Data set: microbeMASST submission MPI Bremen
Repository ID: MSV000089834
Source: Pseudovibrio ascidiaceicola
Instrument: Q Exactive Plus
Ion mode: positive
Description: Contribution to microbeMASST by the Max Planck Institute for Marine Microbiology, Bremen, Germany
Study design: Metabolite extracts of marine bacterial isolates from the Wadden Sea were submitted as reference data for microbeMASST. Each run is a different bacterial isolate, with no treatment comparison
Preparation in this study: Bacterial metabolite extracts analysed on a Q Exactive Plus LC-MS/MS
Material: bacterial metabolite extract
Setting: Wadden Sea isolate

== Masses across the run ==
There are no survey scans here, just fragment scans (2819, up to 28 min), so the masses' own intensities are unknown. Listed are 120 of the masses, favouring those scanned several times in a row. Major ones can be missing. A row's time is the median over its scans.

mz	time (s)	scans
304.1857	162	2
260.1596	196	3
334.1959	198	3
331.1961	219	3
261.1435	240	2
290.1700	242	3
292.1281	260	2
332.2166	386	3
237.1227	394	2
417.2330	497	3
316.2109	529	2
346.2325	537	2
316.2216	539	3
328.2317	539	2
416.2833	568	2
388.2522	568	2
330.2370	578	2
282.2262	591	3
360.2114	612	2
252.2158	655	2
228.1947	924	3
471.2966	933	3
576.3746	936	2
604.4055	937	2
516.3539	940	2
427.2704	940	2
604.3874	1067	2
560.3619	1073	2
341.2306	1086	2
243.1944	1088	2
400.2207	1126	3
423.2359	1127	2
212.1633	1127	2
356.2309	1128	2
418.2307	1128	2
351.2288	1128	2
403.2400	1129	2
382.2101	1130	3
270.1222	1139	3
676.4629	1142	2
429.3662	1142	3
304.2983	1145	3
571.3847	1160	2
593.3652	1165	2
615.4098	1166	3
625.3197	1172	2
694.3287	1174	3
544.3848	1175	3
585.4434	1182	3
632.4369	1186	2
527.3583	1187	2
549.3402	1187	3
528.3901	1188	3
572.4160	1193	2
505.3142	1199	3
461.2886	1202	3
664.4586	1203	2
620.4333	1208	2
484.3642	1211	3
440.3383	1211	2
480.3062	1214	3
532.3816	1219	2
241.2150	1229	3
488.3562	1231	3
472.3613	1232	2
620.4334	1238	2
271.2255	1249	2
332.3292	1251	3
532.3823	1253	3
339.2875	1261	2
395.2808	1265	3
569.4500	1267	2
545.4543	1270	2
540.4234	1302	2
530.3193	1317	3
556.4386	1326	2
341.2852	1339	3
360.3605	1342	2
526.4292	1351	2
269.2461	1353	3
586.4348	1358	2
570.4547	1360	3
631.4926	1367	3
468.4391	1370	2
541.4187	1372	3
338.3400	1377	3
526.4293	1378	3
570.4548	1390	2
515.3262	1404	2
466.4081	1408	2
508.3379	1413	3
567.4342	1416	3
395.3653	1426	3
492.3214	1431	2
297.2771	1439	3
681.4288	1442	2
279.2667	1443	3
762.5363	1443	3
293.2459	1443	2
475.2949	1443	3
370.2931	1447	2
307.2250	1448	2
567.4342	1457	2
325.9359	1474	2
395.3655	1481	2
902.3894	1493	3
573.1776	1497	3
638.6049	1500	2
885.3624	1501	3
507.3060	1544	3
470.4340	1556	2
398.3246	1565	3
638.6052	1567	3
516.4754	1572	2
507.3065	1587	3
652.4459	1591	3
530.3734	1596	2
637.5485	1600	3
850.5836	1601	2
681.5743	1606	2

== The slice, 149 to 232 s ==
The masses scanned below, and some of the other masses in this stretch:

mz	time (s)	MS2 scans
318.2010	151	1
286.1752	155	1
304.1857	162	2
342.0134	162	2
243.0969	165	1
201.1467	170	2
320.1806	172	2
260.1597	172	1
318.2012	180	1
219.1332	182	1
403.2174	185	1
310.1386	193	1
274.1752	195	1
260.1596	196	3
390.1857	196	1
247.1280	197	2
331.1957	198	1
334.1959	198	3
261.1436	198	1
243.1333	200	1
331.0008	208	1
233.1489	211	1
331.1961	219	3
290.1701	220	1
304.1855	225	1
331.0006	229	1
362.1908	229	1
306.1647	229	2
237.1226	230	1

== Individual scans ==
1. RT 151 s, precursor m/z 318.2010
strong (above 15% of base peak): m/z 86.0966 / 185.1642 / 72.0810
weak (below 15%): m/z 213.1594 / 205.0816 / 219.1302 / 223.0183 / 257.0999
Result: C14H28N3O5+; most likely C14H27N3O5 as [M+H]+. No structure assigned. Estimated probability 0.98. Likely class: Polypeptides.
Peak formulas, by exact mass: 72.0810 = C4H10N+; 86.0966 = C5H12N+; 185.1642 = C10H21N2O+; 213.1594 = C11H21N2O2+
Possible structures for C14H27N3O5 [M+H]+ (probability): Val-Ile-Ser, CCC(C)C(NC(=O)C(N)C(C)C)C(=O)NC(CO)C(=O)O 13%; Val-Leu-Ser, CC(C)CC(NC(=O)C(N)C(C)C)C(=O)NC(CO)C(=O)O 6%; Ile-Val-Ser, CCC(C)C(N)C(=O)NC(C(=O)NC(CO)C(=O)O)C(C)C 6%; Leu-Val-Ser, CC(C)CC(N)C(=O)NC(C(=O)NC(CO)C(=O)O)C(C)C 3%; not listed 72%

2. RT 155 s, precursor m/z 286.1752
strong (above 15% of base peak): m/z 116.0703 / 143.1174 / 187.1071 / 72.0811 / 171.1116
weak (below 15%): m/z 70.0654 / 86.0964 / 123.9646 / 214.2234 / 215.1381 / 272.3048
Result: [M+H]+ of C13H23N3O4; a weak lead is Ala-Val-Pro, CC(N)C(=O)NC(C(=O)N1CCCC1C(=O)O)C(C)C or something close to it. Estimated probability 0.51. Likely class: Carboxylic acids and derivatives.
Peak formulas, by exact mass: 70.0654 = C4H8N+; 72.0811 = C4H10N+; 116.0703 = C5H10NO2+; 143.1174 = C7H15N2O+; 171.1116 = C8H15N2O2+; 187.1071 = C8H15N2O3+

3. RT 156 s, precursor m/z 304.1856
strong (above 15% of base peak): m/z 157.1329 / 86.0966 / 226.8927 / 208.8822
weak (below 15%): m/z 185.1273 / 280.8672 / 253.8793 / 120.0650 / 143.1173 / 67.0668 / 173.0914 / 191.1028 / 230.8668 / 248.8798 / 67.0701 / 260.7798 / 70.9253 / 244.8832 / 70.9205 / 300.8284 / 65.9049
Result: Tentative composition C13H26N3O5+. This ion alone may not settle the call. Estimated probability 0.87.
Peak formulas, by exact mass: 86.0966 = C5H12N+; 120.0650 = C4H10NO3+; 143.1173 = C7H15N2O+; 157.1329 = C8H17N2O+; 185.1273 = C9H17N2O2+

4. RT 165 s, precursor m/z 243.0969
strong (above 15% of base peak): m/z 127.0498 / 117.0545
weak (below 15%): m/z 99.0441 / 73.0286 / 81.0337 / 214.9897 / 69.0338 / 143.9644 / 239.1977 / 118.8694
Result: Thymidine, C10H14N2O5, [M+H]+, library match (level 2). SMILES Cc1cn(C2CC(O)C(CO)O2)c(=O)nc1O.
Peak formulas, by exact mass: 69.0338 = C4H5O+; 73.0286 = C3H5O2+; 81.0337 = C5H5O+; 99.0441 = C5H7O2+; 117.0545 = C5H9O3+ (*C1CC(O)C(CO)O1); 127.0498 = C5H7N2O2+ (*n1cc(C)c(O)nc1=O)

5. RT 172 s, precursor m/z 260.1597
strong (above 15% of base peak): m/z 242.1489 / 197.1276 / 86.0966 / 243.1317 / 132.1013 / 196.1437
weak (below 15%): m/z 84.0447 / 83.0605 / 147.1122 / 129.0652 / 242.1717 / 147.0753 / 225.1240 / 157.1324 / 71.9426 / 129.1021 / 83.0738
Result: C11H22N3O4+; most likely C11H21N3O4 as [M+H]+. No structure assigned. Estimated probability 0.97.
Peak formulas, by exact mass: 83.0605 = C4H7N2+; 84.0447 = C4H6NO+; 86.0966 = C5H12N+; 129.0652 = C5H9N2O2+; 132.1013 = C6H14NO2+; 147.0753 = C5H11N2O3+; 147.1122 = C6H15N2O2+; 196.1437 = C10H18N3O+; 197.1276 = C10H17N2O2+; 242.1489 = C11H20N3O3+
Possible structures for C11H21N3O4 [M+H]+ (probability): Gln-Ile, CCC(C)C(NC(=O)C(N)CCC(N)=O)C(=O)O 10%; Gln-Leu, CC(C)CC(NC(=O)C(N)CCC(N)=O)C(=O)O 6%; not listed 84%

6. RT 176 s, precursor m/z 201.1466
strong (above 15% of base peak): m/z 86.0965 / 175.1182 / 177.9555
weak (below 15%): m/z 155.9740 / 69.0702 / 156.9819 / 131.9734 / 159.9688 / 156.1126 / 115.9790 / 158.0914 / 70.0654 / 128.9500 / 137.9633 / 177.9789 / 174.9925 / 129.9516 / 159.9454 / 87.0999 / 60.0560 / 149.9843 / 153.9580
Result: Small ions: 156.1126 C7H14N3O+.

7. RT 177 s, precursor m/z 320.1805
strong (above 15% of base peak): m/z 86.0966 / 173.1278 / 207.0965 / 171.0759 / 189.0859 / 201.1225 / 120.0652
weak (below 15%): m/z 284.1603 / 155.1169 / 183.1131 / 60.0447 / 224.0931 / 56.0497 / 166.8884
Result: C13H26N3O6+; most likely C13H25N3O6 as [M+H]+. No structure assigned. Estimated probability 0.97. Likely class: Polypeptides.
Peak formulas, by exact mass: 86.0966 = C5H12N+; 120.0652 = C4H10NO3+; 171.0759 = C7H11N2O3+; 173.1278 = C8H17N2O2+; 189.0859 = C7H13N2O4+; 201.1225 = C9H17N2O3+; 207.0965 = C7H15N2O5+; 284.1603 = C13H22N3O4+
Possible structures for C13H25N3O6 [M+H]+ (probability): Leu-Ser-Thr, CC(C)CC(N)C(=O)NC(CO)C(=O)NC(C(=O)O)C(C)O 21%; Ile-Ser-Thr, CCC(C)C(N)C(=O)NC(CO)C(=O)NC(C(=O)O)C(C)O 4%; not listed 75%

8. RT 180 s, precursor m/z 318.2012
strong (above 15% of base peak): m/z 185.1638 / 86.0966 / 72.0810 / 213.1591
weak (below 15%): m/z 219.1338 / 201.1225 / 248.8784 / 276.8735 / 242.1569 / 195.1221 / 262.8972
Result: C14H28N3O5+; most likely C14H27N3O5 as [M+H]+. No structure assigned. Estimated probability 0.98. Likely class: Polypeptides.
Peak formulas, by exact mass: 72.0810 = C4H10N+; 86.0966 = C5H12N+; 185.1638 = C10H21N2O+; 201.1225 = C9H17N2O3+; 213.1591 = C11H21N2O2+; 219.1338 = C9H19N2O4+
Possible structures for C14H27N3O5 [M+H]+ (probability): Val-Ile-Ser, CCC(C)C(NC(=O)C(N)C(C)C)C(=O)NC(CO)C(=O)O 13%; Val-Leu-Ser, CC(C)CC(NC(=O)C(N)C(C)C)C(=O)NC(CO)C(=O)O 6%; Ile-Val-Ser, CCC(C)C(N)C(=O)NC(C(=O)NC(CO)C(=O)O)C(C)C 6%; Leu-Val-Ser, CC(C)CC(N)C(=O)NC(C(=O)NC(CO)C(=O)O)C(C)C 3%; not listed 72%

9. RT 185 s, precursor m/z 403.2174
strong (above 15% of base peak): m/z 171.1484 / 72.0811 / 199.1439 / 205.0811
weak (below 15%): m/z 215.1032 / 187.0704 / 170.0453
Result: C17H31N4O7+; most likely C17H30N4O7 as [M+H]+. No structure assigned. Estimated probability 0.98. Likely class: Polypeptides.
Peak formulas, by exact mass: 72.0811 = C4H10N+; 170.0453 = C7H8NO4+; 171.1484 = C9H19N2O+; 187.0704 = C7H11N2O4+; 199.1439 = C10H19N2O2+; 205.0811 = C7H13N2O5+; 215.1032 = C9H15N2O4+
Possible structures for C17H30N4O7 [M+H]+ (probability): CC(C)C(N)C(=O)NC(C(=O)NCC(=O)NC(CCC(=O)O)C(=O)O)C(C)C (in silico) 14%; not listed 86%

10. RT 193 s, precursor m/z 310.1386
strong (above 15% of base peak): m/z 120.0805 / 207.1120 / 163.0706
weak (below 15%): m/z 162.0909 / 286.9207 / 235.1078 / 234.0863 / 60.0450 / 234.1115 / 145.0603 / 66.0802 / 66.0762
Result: Tentative composition C14H20N3O5+. Estimated probability 0.87.
Peak formulas, by exact mass: 120.0805 = C8H10N+; 162.0909 = C10H12NO+; 163.0706 = C5H11N2O4+; 207.1120 = C11H15N2O2+; 235.1078 = C12H15N2O3+
Possible structures for C14H19N3O5 [M+H]+ (probability): Ser-Phe-Gly, NC(CO)C(=O)NC(Cc1ccccc1)C(=O)NCC(=O)O 12%; not listed 88%

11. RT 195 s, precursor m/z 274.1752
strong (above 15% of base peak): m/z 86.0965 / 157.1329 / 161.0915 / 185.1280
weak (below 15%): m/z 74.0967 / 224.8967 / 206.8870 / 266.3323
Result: C12H24N3O4+; most likely C12H23N3O4 as [M+H]+. No structure assigned. Estimated probability 0.98. Likely class: Polypeptides.
Peak formulas, by exact mass: 86.0965 = C5H12N+; 157.1329 = C8H17N2O+; 161.0915 = C6H13N2O3+; 185.1280 = C9H17N2O2+
Possible structures for C12H23N3O4 [M+H]+ (probability): Ile-Ala-Ala, CCC(C)C(N)C(=O)NC(C)C(=O)NC(C)C(=O)O 13%; Leu-Ala-Ala, CC(C)CC(N)C(=O)NC(C)C(=O)NC(C)C(=O)O 7%; Ala-Ile-Ala, CCC(C)C(NC(=O)C(C)N)C(=O)NC(C)C(=O)O 5%; Ala-Leu-Ala, CC(C)CC(NC(=O)C(C)N)C(=O)NC(C)C(=O)O 3%; not listed 72%

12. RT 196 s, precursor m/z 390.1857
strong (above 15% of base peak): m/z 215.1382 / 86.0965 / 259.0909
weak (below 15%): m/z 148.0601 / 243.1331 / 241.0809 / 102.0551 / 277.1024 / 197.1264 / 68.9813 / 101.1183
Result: [M+H]+ of C16H27N3O8; a weak lead is Leu-Glu-Glu, CC(C)CC(N)C(=O)NC(CCC(=O)O)C(=O)NC(CCC(=O)O)C(=O)O or something close to it. Estimated probability 0.52. Likely class: Polypeptides.
Peak formulas, by exact mass: 86.0965 = C5H12N+; 102.0551 = C4H8NO2+; 148.0601 = C5H10NO4+; 215.1382 = C10H19N2O3+; 241.0809 = C10H13N2O5+; 243.1331 = C11H19N2O4+; 259.0909 = C10H15N2O6+; 277.1024 = C10H17N2O7+
Possible structures for C16H27N3O8 [M+H]+ (probability): Leu-Glu-Glu, CC(C)CC(N)C(=O)NC(CCC(=O)O)C(=O)NC(CCC(=O)O)C(=O)O 40%; Ile-Glu-Glu, CCC(C)C(N)C(=O)NC(CCC(=O)O)C(=O)NC(CCC(=O)O)C(=O)O 6%; not listed 54%

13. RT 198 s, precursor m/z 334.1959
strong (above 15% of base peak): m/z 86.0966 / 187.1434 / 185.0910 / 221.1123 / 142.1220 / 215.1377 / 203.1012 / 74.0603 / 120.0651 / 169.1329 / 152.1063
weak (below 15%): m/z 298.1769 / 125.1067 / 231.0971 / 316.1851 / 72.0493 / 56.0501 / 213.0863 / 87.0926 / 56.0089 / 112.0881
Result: [M+H]+ of C14H27N3O6; a weak lead is Thr-Thr-Ile, CCC(C)C(NC(=O)C(NC(=O)C(N)C(C)O)C(C)O)C(=O)O or something close to it. Estimated probability 0.51. Likely class: Polypeptides.
Peak formulas, by exact mass: 74.0603 = C3H8NO+; 86.0966 = C5H12N+; 120.0651 = C4H10NO3+; 125.1067 = C7H13N2+; 142.1220 = C8H16NO+; 152.1063 = C9H14NO+; 169.1329 = C9H17N2O+; 185.0910 = C8H13N2O3+; 187.1434 = C9H19N2O2+; 215.1377 = C10H19N2O3+; 221.1123 = C8H17N2O5+; 231.0971 = C9H15N2O5+; 316.1851 = C14H26N3O5+

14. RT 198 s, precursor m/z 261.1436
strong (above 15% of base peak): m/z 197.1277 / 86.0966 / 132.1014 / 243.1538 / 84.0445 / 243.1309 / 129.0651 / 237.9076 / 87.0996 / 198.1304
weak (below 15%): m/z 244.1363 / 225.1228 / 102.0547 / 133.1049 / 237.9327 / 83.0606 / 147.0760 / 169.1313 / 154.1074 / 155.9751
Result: C11H21N2O5+; most likely C11H20N2O5 as [M+H]+. No structure assigned. Estimated probability 0.97. Likely class: Carboxylic acids and derivatives.
Peak formulas, by exact mass: 84.0445 = C4H6NO+; 86.0966 = C5H12N+; 102.0547 = C4H8NO2+; 129.0651 = C5H9N2O2+; 132.1014 = C6H14NO2+; 197.1277 = C10H17N2O2+; 225.1228 = C11H17N2O3+
Possible structures for C11H20N2O5 [M+H]+ (probability): glutamylisoleucine, CCC(C)C(NC(=O)C(N)CCC(=O)O)C(=O)O 43%; Glu-Leu, CC(C)CC(NC(=O)C(N)CCC(=O)O)C(=O)O 3%; gamma-Glu-Ile, CCC(C)C(NC(=O)CCC(N)C(=O)O)C(=O)O 3%; not listed 51%

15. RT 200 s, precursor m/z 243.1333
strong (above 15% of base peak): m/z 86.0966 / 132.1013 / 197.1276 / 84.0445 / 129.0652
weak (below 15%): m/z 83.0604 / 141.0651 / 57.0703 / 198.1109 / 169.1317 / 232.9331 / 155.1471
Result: Elutes with scan 14, and the two masses fit one molecule, C11H20N2O5, as [M+H]+ there and [M+H-H2O]+ here. That would make the ion C11H19N2O4+.
Peak formulas, by exact mass: 84.0445 = C4H6NO+; 86.0966 = C5H12N+; 129.0652 = C5H9N2O2+; 132.1013 = C6H14NO2+; 197.1276 = C10H17N2O2+

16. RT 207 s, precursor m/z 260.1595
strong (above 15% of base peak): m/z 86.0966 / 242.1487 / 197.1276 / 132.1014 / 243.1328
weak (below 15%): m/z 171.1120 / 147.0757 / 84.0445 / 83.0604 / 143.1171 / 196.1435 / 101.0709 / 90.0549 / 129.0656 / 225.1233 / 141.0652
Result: Level 3: related to the [M+H]+ ion of gamma-Glutamylleucine, CC(C)CC(NC(=O)CCC(N)C(=O)O)C(=O)O, with +HN -O (-0.9840 Da). That gives C11H21N3O4 ([M+H]+). The formula is firmer than the structure.
Peak formulas, by exact mass: 83.0604 = C4H7N2+; 84.0445 = C4H6NO+; 86.0966 = C5H12N+; 101.0709 = C4H9N2O+; 129.0656 = C5H9N2O2+; 132.1014 = C6H14NO2+; 141.0652 = C6H9N2O2+; 197.1276 = C10H17N2O2+; 242.1487 = C11H20N3O3+; 243.1328 = C11H19N2O4+

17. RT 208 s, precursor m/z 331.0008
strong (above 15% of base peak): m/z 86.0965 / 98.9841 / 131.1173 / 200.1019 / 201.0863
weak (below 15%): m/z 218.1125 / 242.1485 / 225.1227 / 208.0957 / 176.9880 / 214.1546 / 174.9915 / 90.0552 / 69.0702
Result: Small ions: 86.0965 C5H12N+.

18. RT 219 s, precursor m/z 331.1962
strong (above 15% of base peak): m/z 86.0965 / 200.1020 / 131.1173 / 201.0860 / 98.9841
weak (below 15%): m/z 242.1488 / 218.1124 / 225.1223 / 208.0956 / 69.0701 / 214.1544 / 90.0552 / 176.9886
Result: C14H27N4O5+; most likely C14H26N4O5 as [M+H]+. No structure assigned. Estimated probability 0.98.
Peak formulas, by exact mass: 86.0965 = C5H12N+; 131.1173 = C6H15N2O+; 200.1020 = C8H14N3O3+; 201.0860 = C8H13N2O4+; 208.0956 = C11H14NO3+; 218.1124 = C8H16N3O4+; 225.1223 = C11H17N2O3+; 242.1488 = C11H20N3O3+
Possible structures for C14H26N4O5 [M+H]+ (probability): Leu-Gln-Ala, CC(C)CC(N)C(=O)NC(CCC(N)=O)C(=O)NC(C)C(=O)O 16%; Ile-Gln-Ala, CCC(C)C(N)C(=O)NC(CCC(N)=O)C(=O)NC(C)C(=O)O 13%; not listed 71%

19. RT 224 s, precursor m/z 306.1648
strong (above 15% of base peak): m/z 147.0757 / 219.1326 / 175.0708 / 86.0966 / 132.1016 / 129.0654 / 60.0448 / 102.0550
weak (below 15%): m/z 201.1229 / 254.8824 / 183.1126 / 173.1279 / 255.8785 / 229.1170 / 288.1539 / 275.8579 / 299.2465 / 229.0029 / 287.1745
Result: C12H24N3O6+; most likely C12H23N3O6 as [M+H]+. No structure assigned. Estimated probability 0.99. Likely class: Polypeptides.
Peak formulas, by exact mass: 60.0448 = C2H6NO+; 86.0966 = C5H12N+; 102.0550 = C4H8NO2+; 129.0654 = C5H9N2O2+; 132.1016 = C6H14NO2+; 147.0757 = C5H11N2O3+; 173.1279 = C8H17N2O2+; 175.0708 = C6H11N2O4+; 183.1126 = C9H15N2O2+; 201.1229 = C9H17N2O3+; 219.1326 = C9H19N2O4+; 229.1170 = C10H17N2O4+
Possible structures for C12H23N3O6 [M+H]+ (probability): Ser-Ser-Leu, CC(C)CC(NC(=O)C(CO)NC(=O)C(N)CO)C(=O)O 49%; Ser-Ser-Ile, CCC(C)C(NC(=O)C(CO)NC(=O)C(N)CO)C(=O)O 10%; not listed 41%

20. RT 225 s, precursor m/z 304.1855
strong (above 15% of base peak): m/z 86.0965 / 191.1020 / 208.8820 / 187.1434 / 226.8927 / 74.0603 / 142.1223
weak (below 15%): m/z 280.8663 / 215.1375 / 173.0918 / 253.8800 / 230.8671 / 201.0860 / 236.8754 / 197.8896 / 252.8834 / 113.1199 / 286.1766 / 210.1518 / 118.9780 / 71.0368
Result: Tentative composition C13H26N3O5+. The call may need more than this one scan. Estimated probability 0.63.
Peak formulas, by exact mass: 74.0603 = C3H8NO+; 86.0965 = C5H12N+; 142.1223 = C8H16NO+; 173.0918 = C7H13N2O3+; 187.1434 = C9H19N2O2+; 191.1020 = C7H15N2O4+; 201.0860 = C8H13N2O4+
Possible structures for C13H25N3O5 [M+H]+ (probability): Val-Ser-Val, CC(C)C(N)C(=O)NC(CO)C(=O)NC(C(=O)O)C(C)C 26%; not listed 74%

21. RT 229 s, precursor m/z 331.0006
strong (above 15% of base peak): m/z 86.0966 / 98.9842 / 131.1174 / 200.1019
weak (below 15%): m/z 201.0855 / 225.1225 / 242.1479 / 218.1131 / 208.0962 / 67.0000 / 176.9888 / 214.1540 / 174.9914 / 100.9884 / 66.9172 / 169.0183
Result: Small ions: 86.0966 C5H12N+.

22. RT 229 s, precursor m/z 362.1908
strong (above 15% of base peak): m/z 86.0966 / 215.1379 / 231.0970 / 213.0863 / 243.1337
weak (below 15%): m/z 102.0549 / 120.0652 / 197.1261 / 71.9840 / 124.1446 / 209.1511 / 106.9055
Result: C15H28N3O7+; most likely C15H27N3O7 as [M+H]+. No structure assigned. Estimated probability 0.98.
Peak formulas, by exact mass: 86.0966 = C5H12N+; 102.0549 = C4H8NO2+; 120.0652 = C4H10NO3+; 213.0863 = C9H13N2O4+; 215.1379 = C10H19N2O3+; 231.0970 = C9H15N2O5+; 243.1337 = C11H19N2O4+

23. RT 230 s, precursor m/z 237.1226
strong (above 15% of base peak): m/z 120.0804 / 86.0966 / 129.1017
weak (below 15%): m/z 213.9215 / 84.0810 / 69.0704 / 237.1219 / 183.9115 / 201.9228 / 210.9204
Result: C12H17N2O3+; most likely C12H16N2O3 as [M+H]+. No structure assigned. Estimated probability 0.95. Likely class: Carboxylic acids and derivatives.
Peak formulas, by exact mass: 86.0966 = C5H12N+; 120.0804 = C8H10N+; 129.1017 = C6H13N2O+; 237.1219 = C12H17N2O3+ precursor

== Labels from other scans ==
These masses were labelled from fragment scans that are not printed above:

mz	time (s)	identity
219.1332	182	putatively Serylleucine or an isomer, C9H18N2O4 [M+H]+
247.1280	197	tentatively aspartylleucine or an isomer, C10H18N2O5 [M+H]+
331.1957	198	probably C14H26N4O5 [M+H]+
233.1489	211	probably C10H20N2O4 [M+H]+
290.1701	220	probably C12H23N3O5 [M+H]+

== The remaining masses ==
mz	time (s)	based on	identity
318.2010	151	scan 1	probably C14H27N3O5 [M+H]+
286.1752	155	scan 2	tentatively Ala-Val-Pro or an isomer, C13H23N3O4 [M+H]+
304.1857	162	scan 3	tentatively C13H26N3O5+
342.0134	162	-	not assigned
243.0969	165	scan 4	putatively Thymidine, C10H14N2O5 [M+H]+
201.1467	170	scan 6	not assigned
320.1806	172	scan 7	probably C13H25N3O6 [M+H]+
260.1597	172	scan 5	probably C11H21N3O4 [M+H]+
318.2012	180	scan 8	probably C14H27N3O5 [M+H]+
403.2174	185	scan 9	probably C17H30N4O7 [M+H]+
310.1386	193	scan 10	tentatively C14H20N3O5+
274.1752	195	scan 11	probably C12H23N3O4 [M+H]+
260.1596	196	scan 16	probably C11H21N3O4 [M+H]+
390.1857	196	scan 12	tentatively Leu-Glu-Glu or an isomer, C16H27N3O8 [M+H]+
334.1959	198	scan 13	tentatively Thr-Thr-Ile or an isomer, C14H27N3O6 [M+H]+
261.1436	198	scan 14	probably C11H20N2O5 [M+H]+
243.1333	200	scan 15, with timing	probably [M+H-NH3]+ of the molecule that gives 260.1596 (C11H21N3O4)
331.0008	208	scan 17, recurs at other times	not assigned (perhaps background, or a peak's tail)
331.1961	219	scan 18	probably C14H26N4O5 [M+H]+
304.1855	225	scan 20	tentatively C13H26N3O5+
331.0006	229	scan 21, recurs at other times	not assigned (perhaps background, or a peak's tail)
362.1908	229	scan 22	probably C15H27N3O7 [M+H]+
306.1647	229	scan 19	probably C12H23N3O6 [M+H]+
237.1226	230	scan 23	probably C12H16N2O3 [M+H]+

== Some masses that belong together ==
- At 196 s, 2 masses probably come from one molecule, C11H21N3O4: 260.1596 [M+H]+ and 243.1333 [M+H-NH3]+.